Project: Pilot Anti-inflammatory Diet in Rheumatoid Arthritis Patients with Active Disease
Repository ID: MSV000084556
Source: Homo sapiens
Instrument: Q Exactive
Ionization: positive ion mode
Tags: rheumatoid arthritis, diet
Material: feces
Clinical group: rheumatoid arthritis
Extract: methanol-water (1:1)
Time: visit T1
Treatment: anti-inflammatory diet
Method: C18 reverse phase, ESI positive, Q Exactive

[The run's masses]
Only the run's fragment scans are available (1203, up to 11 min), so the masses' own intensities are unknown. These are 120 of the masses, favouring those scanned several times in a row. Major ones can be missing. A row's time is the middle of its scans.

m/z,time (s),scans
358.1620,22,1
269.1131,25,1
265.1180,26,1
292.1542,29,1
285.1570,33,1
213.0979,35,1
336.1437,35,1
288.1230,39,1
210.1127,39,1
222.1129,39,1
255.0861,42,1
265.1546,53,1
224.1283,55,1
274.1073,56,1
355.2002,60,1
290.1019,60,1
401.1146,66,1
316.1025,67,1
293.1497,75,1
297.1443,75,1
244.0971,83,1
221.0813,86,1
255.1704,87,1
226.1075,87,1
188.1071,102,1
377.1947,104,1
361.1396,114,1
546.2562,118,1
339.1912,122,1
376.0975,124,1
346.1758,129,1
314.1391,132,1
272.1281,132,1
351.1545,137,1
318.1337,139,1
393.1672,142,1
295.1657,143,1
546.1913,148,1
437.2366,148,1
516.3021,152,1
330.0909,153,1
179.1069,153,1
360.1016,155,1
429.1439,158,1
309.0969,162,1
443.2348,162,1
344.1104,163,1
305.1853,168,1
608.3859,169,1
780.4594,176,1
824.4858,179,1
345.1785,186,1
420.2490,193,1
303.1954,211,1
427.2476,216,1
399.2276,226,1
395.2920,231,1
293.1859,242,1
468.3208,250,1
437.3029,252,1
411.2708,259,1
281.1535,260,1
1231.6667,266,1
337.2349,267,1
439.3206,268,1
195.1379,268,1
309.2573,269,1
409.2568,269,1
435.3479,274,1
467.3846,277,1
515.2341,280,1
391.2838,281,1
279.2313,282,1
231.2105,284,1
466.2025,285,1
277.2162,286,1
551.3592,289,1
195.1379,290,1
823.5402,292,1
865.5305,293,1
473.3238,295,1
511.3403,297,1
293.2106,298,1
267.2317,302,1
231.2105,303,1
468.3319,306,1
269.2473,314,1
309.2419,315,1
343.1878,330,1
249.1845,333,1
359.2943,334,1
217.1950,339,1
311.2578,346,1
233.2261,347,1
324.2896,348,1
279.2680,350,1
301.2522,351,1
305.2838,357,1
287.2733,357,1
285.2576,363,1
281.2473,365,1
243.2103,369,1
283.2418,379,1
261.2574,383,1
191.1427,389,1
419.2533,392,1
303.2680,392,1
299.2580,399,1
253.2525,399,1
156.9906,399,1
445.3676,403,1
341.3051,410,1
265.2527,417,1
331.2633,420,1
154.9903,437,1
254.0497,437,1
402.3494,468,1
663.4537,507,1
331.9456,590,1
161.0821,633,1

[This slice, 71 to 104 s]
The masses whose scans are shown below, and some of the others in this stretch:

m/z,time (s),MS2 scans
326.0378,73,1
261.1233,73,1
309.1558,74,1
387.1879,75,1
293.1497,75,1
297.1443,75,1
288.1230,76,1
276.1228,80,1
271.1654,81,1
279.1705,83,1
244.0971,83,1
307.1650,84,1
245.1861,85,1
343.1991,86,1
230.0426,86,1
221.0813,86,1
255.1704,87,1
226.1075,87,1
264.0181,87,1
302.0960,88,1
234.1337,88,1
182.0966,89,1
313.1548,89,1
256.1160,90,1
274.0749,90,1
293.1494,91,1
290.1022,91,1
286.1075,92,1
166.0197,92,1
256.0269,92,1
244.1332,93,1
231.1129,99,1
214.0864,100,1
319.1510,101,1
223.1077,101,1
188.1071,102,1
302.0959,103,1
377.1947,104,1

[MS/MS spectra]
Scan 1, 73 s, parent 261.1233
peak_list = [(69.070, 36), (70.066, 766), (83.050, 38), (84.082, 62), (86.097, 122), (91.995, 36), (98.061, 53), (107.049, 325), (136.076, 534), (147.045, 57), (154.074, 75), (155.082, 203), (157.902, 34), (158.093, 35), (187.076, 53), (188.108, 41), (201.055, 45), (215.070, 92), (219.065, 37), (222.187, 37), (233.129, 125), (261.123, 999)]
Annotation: Formula C14H16N2O3, ion [M+H]+. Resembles cyclo(tyrosyl-prolyl) (N1=C(O)C2CCCN2C(=O)C1Cc1ccc(O)cc1) but not peak for peak; possibly an isomer.
Assigned peaks: 70.066 C4H8N+; 98.061 C5H8NO+; 107.049 C7H7O+; 136.076 C8H10NO+; 147.045 C9H7O2+; 155.082 C7H11N2O2+; 233.129 C13H17N2O2+; 261.123 C14H17N2O3+ (precursor)

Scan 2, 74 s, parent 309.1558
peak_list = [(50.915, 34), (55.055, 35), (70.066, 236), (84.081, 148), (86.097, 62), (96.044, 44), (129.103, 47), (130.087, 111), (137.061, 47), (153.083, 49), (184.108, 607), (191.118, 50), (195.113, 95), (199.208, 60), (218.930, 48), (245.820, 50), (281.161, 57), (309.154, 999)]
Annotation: Formula candidates: C14H21N4O4+, score 0.73. If right, neutral C14H20N4O4, [M+H]+. If C14H21N4O4+: assigned ions: 281.161 C13H21N4O3+, 195.113 C10H15N2O2+, 191.118 C11H15N2O+, 184.108 C8H14N3O2+, 130.087 C6H12NO2+, 129.103 C6H13N2O+, 96.044 C5H6NO+, 86.097 C5H12N+, 84.081 C5H10N+, 70.066 C4H8N+, 55.055 C4H7+.

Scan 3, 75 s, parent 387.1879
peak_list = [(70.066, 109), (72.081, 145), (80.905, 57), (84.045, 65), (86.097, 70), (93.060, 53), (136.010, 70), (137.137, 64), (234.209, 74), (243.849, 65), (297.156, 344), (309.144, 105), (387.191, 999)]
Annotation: Low-mass fragments fit 86.097 C5H12N+, 84.045 C4H6NO+, 72.081 C4H10N+. Often a marker: 86.097 (leucine or isoleucine immonium), 84.045 (glutamate or glutamine fragment); isomers are possible.

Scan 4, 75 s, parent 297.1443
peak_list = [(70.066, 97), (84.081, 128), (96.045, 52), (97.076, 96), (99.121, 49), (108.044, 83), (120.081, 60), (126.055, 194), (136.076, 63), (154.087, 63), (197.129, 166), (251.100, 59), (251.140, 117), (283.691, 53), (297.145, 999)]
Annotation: Ion formula probably C14H21N2O5+.
Assigned peaks: 70.066 C4H8N+; 84.081 C5H10N+; 96.045 C5H6NO+; 97.076 C5H9N2+; 108.044 C6H6NO+; 120.081 C8H10N+; 126.055 C6H8NO2+; 136.076 C8H10NO+; 154.087 C8H12NO2+; 197.129 C10H17N2O2+; 251.140 C13H19N2O3+; 297.145 C14H21N2O5+ (precursor)

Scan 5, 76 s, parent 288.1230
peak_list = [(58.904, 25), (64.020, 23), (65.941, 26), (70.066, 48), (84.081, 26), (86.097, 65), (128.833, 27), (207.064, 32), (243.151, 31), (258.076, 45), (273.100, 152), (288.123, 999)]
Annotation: Ion formula probably C16H18NO4+.
Assigned peaks: 70.066 C4H8N+; 84.081 C5H10N+; 86.097 C5H12N+; 258.076 C14H12NO4+; 273.100 C15H15NO4+•; 288.123 C16H18NO4+ (precursor)

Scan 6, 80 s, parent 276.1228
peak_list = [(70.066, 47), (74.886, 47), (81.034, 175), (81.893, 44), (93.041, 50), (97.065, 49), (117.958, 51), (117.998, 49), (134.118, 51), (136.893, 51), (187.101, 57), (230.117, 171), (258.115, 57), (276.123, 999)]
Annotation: Likely formula C15H17NO4 ([M+H]+, ion C15H18NO4+).

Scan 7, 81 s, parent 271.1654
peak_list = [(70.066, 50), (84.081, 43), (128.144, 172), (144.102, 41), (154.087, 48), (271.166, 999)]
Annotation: Formula candidates: C13H23N2O4+, score 0.66. If right, neutral C13H22N2O4, [M+H]+. If C13H23N2O4+: assigned product ions: 154.087 C8H12NO2+, 144.102 C7H14NO2+, 128.144 C8H18N+, 84.081 C5H10N+, 70.066 C4H8N+.

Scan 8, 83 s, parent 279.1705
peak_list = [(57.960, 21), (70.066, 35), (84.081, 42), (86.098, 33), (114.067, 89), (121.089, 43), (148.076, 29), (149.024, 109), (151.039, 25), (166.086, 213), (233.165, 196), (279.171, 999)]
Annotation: Ion formula probably C15H23N2O3+.
Assigned peaks: 70.066 C4H8N+; 84.081 C5H10N+; 86.098 C5H12N+; 121.089 C8H11N+•; 148.076 C9H10NO+; 149.024 C8H5O3+; 151.039 C8H7O3+; 166.086 C9H12NO2+; 233.165 C14H21N2O+; 279.171 C15H23N2O3+ (precursor)

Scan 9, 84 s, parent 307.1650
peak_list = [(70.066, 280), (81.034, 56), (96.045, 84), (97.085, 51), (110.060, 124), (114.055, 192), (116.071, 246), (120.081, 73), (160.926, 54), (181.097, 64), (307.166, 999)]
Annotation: The ion is C16H23N2O4+. Likely class: Carboxylic acids and derivatives.
Assigned peaks: 70.066 C4H8N+; 81.034 C5H5O+; 96.045 C5H6NO+; 110.060 C6H8NO+; 114.055 C5H8NO2+; 116.071 C5H10NO2+; 120.081 C8H10N+; 181.097 C9H13N2O2+; 307.166 C16H23N2O4+ (precursor)

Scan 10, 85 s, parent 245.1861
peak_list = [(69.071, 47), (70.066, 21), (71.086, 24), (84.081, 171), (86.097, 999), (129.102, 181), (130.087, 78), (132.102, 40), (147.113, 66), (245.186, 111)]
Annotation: Tentatively Leucylleucine, CC(C)CC(N)C(=O)NC(CC(C)C)C(=O)O or a related isomer (C12H24N2O3, [M+H]+). Likely class: Carboxylic acids and derivatives.
Assigned peaks: 69.071 C5H9+; 84.081 C5H10N+; 86.097 C5H12N+; 129.102 C6H13N2O+; 130.087 C6H12NO2+; 147.113 C6H15N2O2+; 245.186 C12H25N2O3+ (precursor)
Structure candidates for C12H24N2O3 [M+H]+, most likely first: Leucylleucine, CC(C)CC(N)C(=O)NC(CC(C)C)C(=O)O (0.12); Isoleucylisoleucine, CCC(C)C(N)C(=O)NC(C(=O)O)C(C)CC (0.06); H-Leu-Ile-OH, CCC(C)C(NC(=O)C(N)CC(C)C)C(=O)O (0.06); H-Ile-Leu-OH, CCC(C)C(N)C(=O)NC(CC(C)C)C(=O)O (0.03); other (0.73)

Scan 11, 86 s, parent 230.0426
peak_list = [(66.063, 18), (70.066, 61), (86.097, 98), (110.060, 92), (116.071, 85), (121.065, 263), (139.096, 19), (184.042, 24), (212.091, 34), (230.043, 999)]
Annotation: The ion is C10H9NNaO4+. Another ion of the same compound would help confirm this.
Assigned peaks: 110.060 C6H8NO+; 121.065 C8H9O+; 230.043 C10H9NNaO4+ (precursor)

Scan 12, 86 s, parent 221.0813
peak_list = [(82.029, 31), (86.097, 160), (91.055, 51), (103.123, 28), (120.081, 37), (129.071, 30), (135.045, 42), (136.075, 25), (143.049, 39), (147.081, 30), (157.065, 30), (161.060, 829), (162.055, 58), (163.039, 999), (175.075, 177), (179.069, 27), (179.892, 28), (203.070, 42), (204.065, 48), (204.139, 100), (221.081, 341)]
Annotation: Level 4: C12H13O4+.
Assigned peaks: 91.055 C7H7+; 135.045 C8H7O2+; 161.060 C10H9O2+; 163.039 C9H7O3+; 175.075 C11H11O2+; 203.070 C12H11O3+; 221.081 C12H13O4+ (precursor)

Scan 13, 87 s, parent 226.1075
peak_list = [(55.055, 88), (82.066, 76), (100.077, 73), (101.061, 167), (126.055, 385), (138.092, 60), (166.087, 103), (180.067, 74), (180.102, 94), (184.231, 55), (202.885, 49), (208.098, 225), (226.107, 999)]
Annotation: The ion is C11H16NO4+.
Assigned peaks: 55.055 C4H7+; 82.066 C5H8N+; 100.077 C5H10NO+; 101.061 C5H9O2+; 126.055 C6H8NO2+; 138.092 C8H12NO+; 166.087 C9H12NO2+; 180.067 C9H10NO3+; 180.102 C10H14NO2+; 208.098 C11H14NO3+; 226.107 C11H16NO4+ (precursor)

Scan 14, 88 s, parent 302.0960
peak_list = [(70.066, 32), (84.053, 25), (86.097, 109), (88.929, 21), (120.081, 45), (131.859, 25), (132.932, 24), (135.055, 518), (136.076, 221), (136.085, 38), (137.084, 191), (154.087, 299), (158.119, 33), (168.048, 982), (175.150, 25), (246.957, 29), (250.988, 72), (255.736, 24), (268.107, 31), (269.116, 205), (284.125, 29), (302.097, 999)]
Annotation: [M+H]+ of C15H15N3O2S; best candidate, uncertain: Cc1c[nH]c(CSc2nc3ccc(O)cc3[nH]2)c(C)c1=O. Likely class: Benzimidazoles.
Assigned peaks: 120.081 C8H10N+; 135.055 C7H7N2O+; 136.076 C8H10NO+; 137.084 C8H11NO+•; 154.087 C8H12NO2+; 168.048 C8H10NOS+; 269.116 C15H15N3O2+•; 302.097 C15H16N3O2S+ (precursor)
Structure candidates for C15H15N3O2S [M+H]+, most likely first: Cc1c[nH]c(CSc2nc3ccc(O)cc3[nH]2)c(C)c1=O (0.56); COc1ccnc(CSc2nc3c(O)cccc3[nH]2)c1C (in silico) (0.04); other (0.40)

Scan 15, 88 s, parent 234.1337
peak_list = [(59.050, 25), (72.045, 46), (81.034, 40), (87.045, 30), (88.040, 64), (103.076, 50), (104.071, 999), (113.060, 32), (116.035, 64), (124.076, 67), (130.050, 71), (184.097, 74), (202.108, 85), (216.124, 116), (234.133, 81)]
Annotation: [M+H]+ of C10H19NO5; best candidate, uncertain: Methyl pantothenate, COC(=O)CCNC(=O)C(O)C(C)(C)CO. Likely class: Carboxylic acids and derivatives.
Assigned peaks: 72.045 C3H6NO+; 81.034 C5H5O+; 88.040 C3H6NO2+; 103.076 C5H11O2+; 104.071 C4H10NO2+; 116.035 C4H6NO3+; 124.076 C7H10NO+; 130.050 C5H8NO3+; 184.097 C9H14NO3+; 202.108 C9H16NO4+; 216.124 C10H18NO4+; 234.133 C10H20NO5+ (precursor)
Structure candidates for C10H19NO5 [M+H]+, most likely first: Methyl pantothenate, COC(=O)CCNC(=O)C(O)C(C)(C)CO (0.63); other (0.37)

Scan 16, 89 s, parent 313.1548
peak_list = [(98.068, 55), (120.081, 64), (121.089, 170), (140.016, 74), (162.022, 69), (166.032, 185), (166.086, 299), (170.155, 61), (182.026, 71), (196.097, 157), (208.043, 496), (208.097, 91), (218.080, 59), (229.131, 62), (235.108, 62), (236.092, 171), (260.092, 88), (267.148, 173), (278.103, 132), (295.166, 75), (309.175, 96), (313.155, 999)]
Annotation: Ion formula probably C18H21N2O3+.

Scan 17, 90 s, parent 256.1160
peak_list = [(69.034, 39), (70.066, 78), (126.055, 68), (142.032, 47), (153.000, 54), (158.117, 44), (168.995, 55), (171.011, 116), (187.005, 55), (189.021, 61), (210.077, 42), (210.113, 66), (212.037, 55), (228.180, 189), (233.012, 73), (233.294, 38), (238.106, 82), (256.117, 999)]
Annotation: Appears at about the same time as scan 15, and together they fit one molecule, C10H19NO5, as [M+H]+ there and [M+Na]+ here. That would make the ion C10H19NNaO5+.

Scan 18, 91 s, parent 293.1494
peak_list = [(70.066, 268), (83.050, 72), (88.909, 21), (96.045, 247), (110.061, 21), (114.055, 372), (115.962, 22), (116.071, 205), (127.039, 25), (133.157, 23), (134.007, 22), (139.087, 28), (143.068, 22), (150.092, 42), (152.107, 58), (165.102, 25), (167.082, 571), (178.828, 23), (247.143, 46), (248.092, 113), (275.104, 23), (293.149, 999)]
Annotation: The ion is C15H21N2O4+. Likely class: Carboxylic acids and derivatives.
Assigned peaks: 70.066 C4H8N+; 83.050 C5H7O+; 96.045 C5H6NO+; 114.055 C5H8NO2+; 116.071 C5H10NO2+; 127.039 C6H7O3+; 139.087 C7H11N2O+; 150.092 C9H12NO+; 152.107 C9H14NO+; 165.102 C9H13N2O+; 167.082 C8H11N2O2+; 248.092 C13H14NO4+; 293.149 C15H21N2O4+ (precursor)
Structure candidates for C15H20N2O4 [M+H]+, most likely first: O=C(O)C1CCCN1C(=O)CCCCn1ccccc1=O (0.17); other (0.83)

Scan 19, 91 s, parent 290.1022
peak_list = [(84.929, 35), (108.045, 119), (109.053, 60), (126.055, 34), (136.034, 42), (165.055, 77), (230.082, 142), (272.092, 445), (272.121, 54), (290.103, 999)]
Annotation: The ion is C15H16NO5+.
Assigned peaks: 108.045 C6H6NO+; 109.053 C6H7NO+•; 126.055 C6H8NO2+; 165.055 C9H9O3+; 230.082 C13H12NO3+; 272.092 C15H14NO4+; 290.103 C15H16NO5+ (precursor)

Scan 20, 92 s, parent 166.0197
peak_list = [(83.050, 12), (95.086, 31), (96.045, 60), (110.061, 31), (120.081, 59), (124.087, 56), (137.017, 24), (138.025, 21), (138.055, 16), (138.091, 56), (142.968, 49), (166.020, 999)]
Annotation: Mass differences fit CO to 138.025.

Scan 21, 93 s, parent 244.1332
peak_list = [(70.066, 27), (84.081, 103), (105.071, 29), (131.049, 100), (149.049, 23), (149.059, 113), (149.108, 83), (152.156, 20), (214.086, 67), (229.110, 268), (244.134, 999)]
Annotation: The ion is C15H18NO2+.
Assigned peaks: 70.066 C4H8N+; 84.081 C5H10N+; 105.071 C8H9+; 131.049 C9H7O+; 149.059 C9H9O2+; 214.086 C13H12NO2+; 229.110 C14H15NO2+•; 244.134 C15H18NO2+ (precursor)
Structure candidates for C15H17NO2 [M+H]+, most likely first: 4-methoxy-N-(4-methoxyphenyl)-N-methylaniline, COc1ccc(N(C)c2ccc(OC)cc2)cc1 (0.17); other (0.83)

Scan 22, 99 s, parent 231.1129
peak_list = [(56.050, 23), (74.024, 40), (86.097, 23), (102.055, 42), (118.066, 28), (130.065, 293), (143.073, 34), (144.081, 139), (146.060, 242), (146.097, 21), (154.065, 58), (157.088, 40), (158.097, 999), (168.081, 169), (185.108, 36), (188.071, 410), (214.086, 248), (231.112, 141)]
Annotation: Neutral formula C13H14N2O2 ([M+H]+); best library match Tetrahydroharman-3-carboxylic acid, SMILES CC1NC(C(=O)O)Cc2c1[nH]c1ccccc21.
Assigned peaks: 56.050 C3H6N+; 74.024 C2H4NO2+; 102.055 C4H8NO2+; 118.066 C8H8N+; 130.065 C9H8N+ indolylmethyl (quinolinium); 144.081 C10H10N+; 146.060 C9H8NO+; 154.065 C11H8N+; 158.097 C11H12N+; 168.081 C12H10N+; 185.108 C12H13N2+; 188.071 C11H10NO2+; 214.086 C13H12NO2+; 231.112 C13H15N2O2+ (precursor)

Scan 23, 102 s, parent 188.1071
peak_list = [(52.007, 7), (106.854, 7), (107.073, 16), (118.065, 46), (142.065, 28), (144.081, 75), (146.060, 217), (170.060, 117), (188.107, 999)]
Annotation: The ion is C12H14NO+.
Assigned peaks: 118.065 C8H8N+; 142.065 C10H8N+; 144.081 C10H10N+; 146.060 C9H8NO+; 188.107 C12H14NO+ (precursor)
Structure candidates for C12H13NO [M+H]+, most likely first: 1-propan-2-ylindole-3-carbaldehyde, CC(C)n1cc(C=O)c2ccccc21 (0.17); other (0.83)

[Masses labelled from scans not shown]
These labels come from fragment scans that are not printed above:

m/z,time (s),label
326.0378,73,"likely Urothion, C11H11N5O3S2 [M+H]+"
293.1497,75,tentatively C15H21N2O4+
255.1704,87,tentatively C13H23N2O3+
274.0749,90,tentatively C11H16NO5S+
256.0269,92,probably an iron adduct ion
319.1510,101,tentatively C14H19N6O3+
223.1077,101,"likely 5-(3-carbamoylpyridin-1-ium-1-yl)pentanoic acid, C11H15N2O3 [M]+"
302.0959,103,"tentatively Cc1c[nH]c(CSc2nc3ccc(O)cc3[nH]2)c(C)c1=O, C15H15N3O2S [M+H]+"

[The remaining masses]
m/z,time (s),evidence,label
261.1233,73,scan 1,"tentatively cyclo(tyrosyl-prolyl) or an isomer, C14H16N2O3 [M+H]+"
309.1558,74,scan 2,unknown
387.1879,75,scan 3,unknown
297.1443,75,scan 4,tentatively C14H21N2O5+
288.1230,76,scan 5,tentatively C16H18NO4+
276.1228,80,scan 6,probably C15H17NO4 [M+H]+
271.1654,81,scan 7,unknown
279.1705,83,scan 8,tentatively C15H23N2O3+
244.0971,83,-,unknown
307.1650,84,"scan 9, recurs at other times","C16H23N2O4+ (perhaps background, or a peak's tail)"
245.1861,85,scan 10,"tentatively Leucylleucine or an isomer, C12H24N2O3 [M+H]+"
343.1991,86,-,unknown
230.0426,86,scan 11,probably C10H9NNaO4+
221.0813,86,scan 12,C12H13O4+
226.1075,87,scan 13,C11H16NO4+
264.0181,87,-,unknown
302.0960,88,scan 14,"tentatively Cc1c[nH]c(CSc2nc3ccc(O)cc3[nH]2)c(C)c1=O, C15H15N3O2S [M+H]+"
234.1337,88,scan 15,"tentatively Methyl pantothenate, C10H19NO5 [M+H]+"
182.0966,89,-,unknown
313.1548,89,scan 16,tentatively C18H21N2O3+
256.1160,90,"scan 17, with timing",probably [M+Na]+ of the molecule that gives 234.1337 (tentatively Methyl pantothenate)
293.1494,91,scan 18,C15H21N2O4+
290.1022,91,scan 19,C15H16NO5+
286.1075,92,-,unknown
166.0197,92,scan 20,unknown
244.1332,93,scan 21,C15H18NO2+
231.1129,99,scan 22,"putatively Tetrahydroharman-3-carboxylic acid, C13H14N2O2 [M+H]+"
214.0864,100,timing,probably [M+H-NH3]+ of the molecule that gives 231.1129 (putatively Tetrahydroharman-3-carboxylic acid)
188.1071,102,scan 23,C12H14NO+
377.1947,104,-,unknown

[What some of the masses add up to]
- At 88 s, 2 masses probably come from one molecule, tentatively Methyl pantothenate (C10H19NO5): 234.1337 [M+H]+ and 256.1160 [M+Na]+.
- At 99 s, 2 masses probably come from one molecule, putatively Tetrahydroharman-3-carboxylic acid (C13H14N2O2): 231.1129 [M+H]+ and 214.0864 [M+H-NH3]+.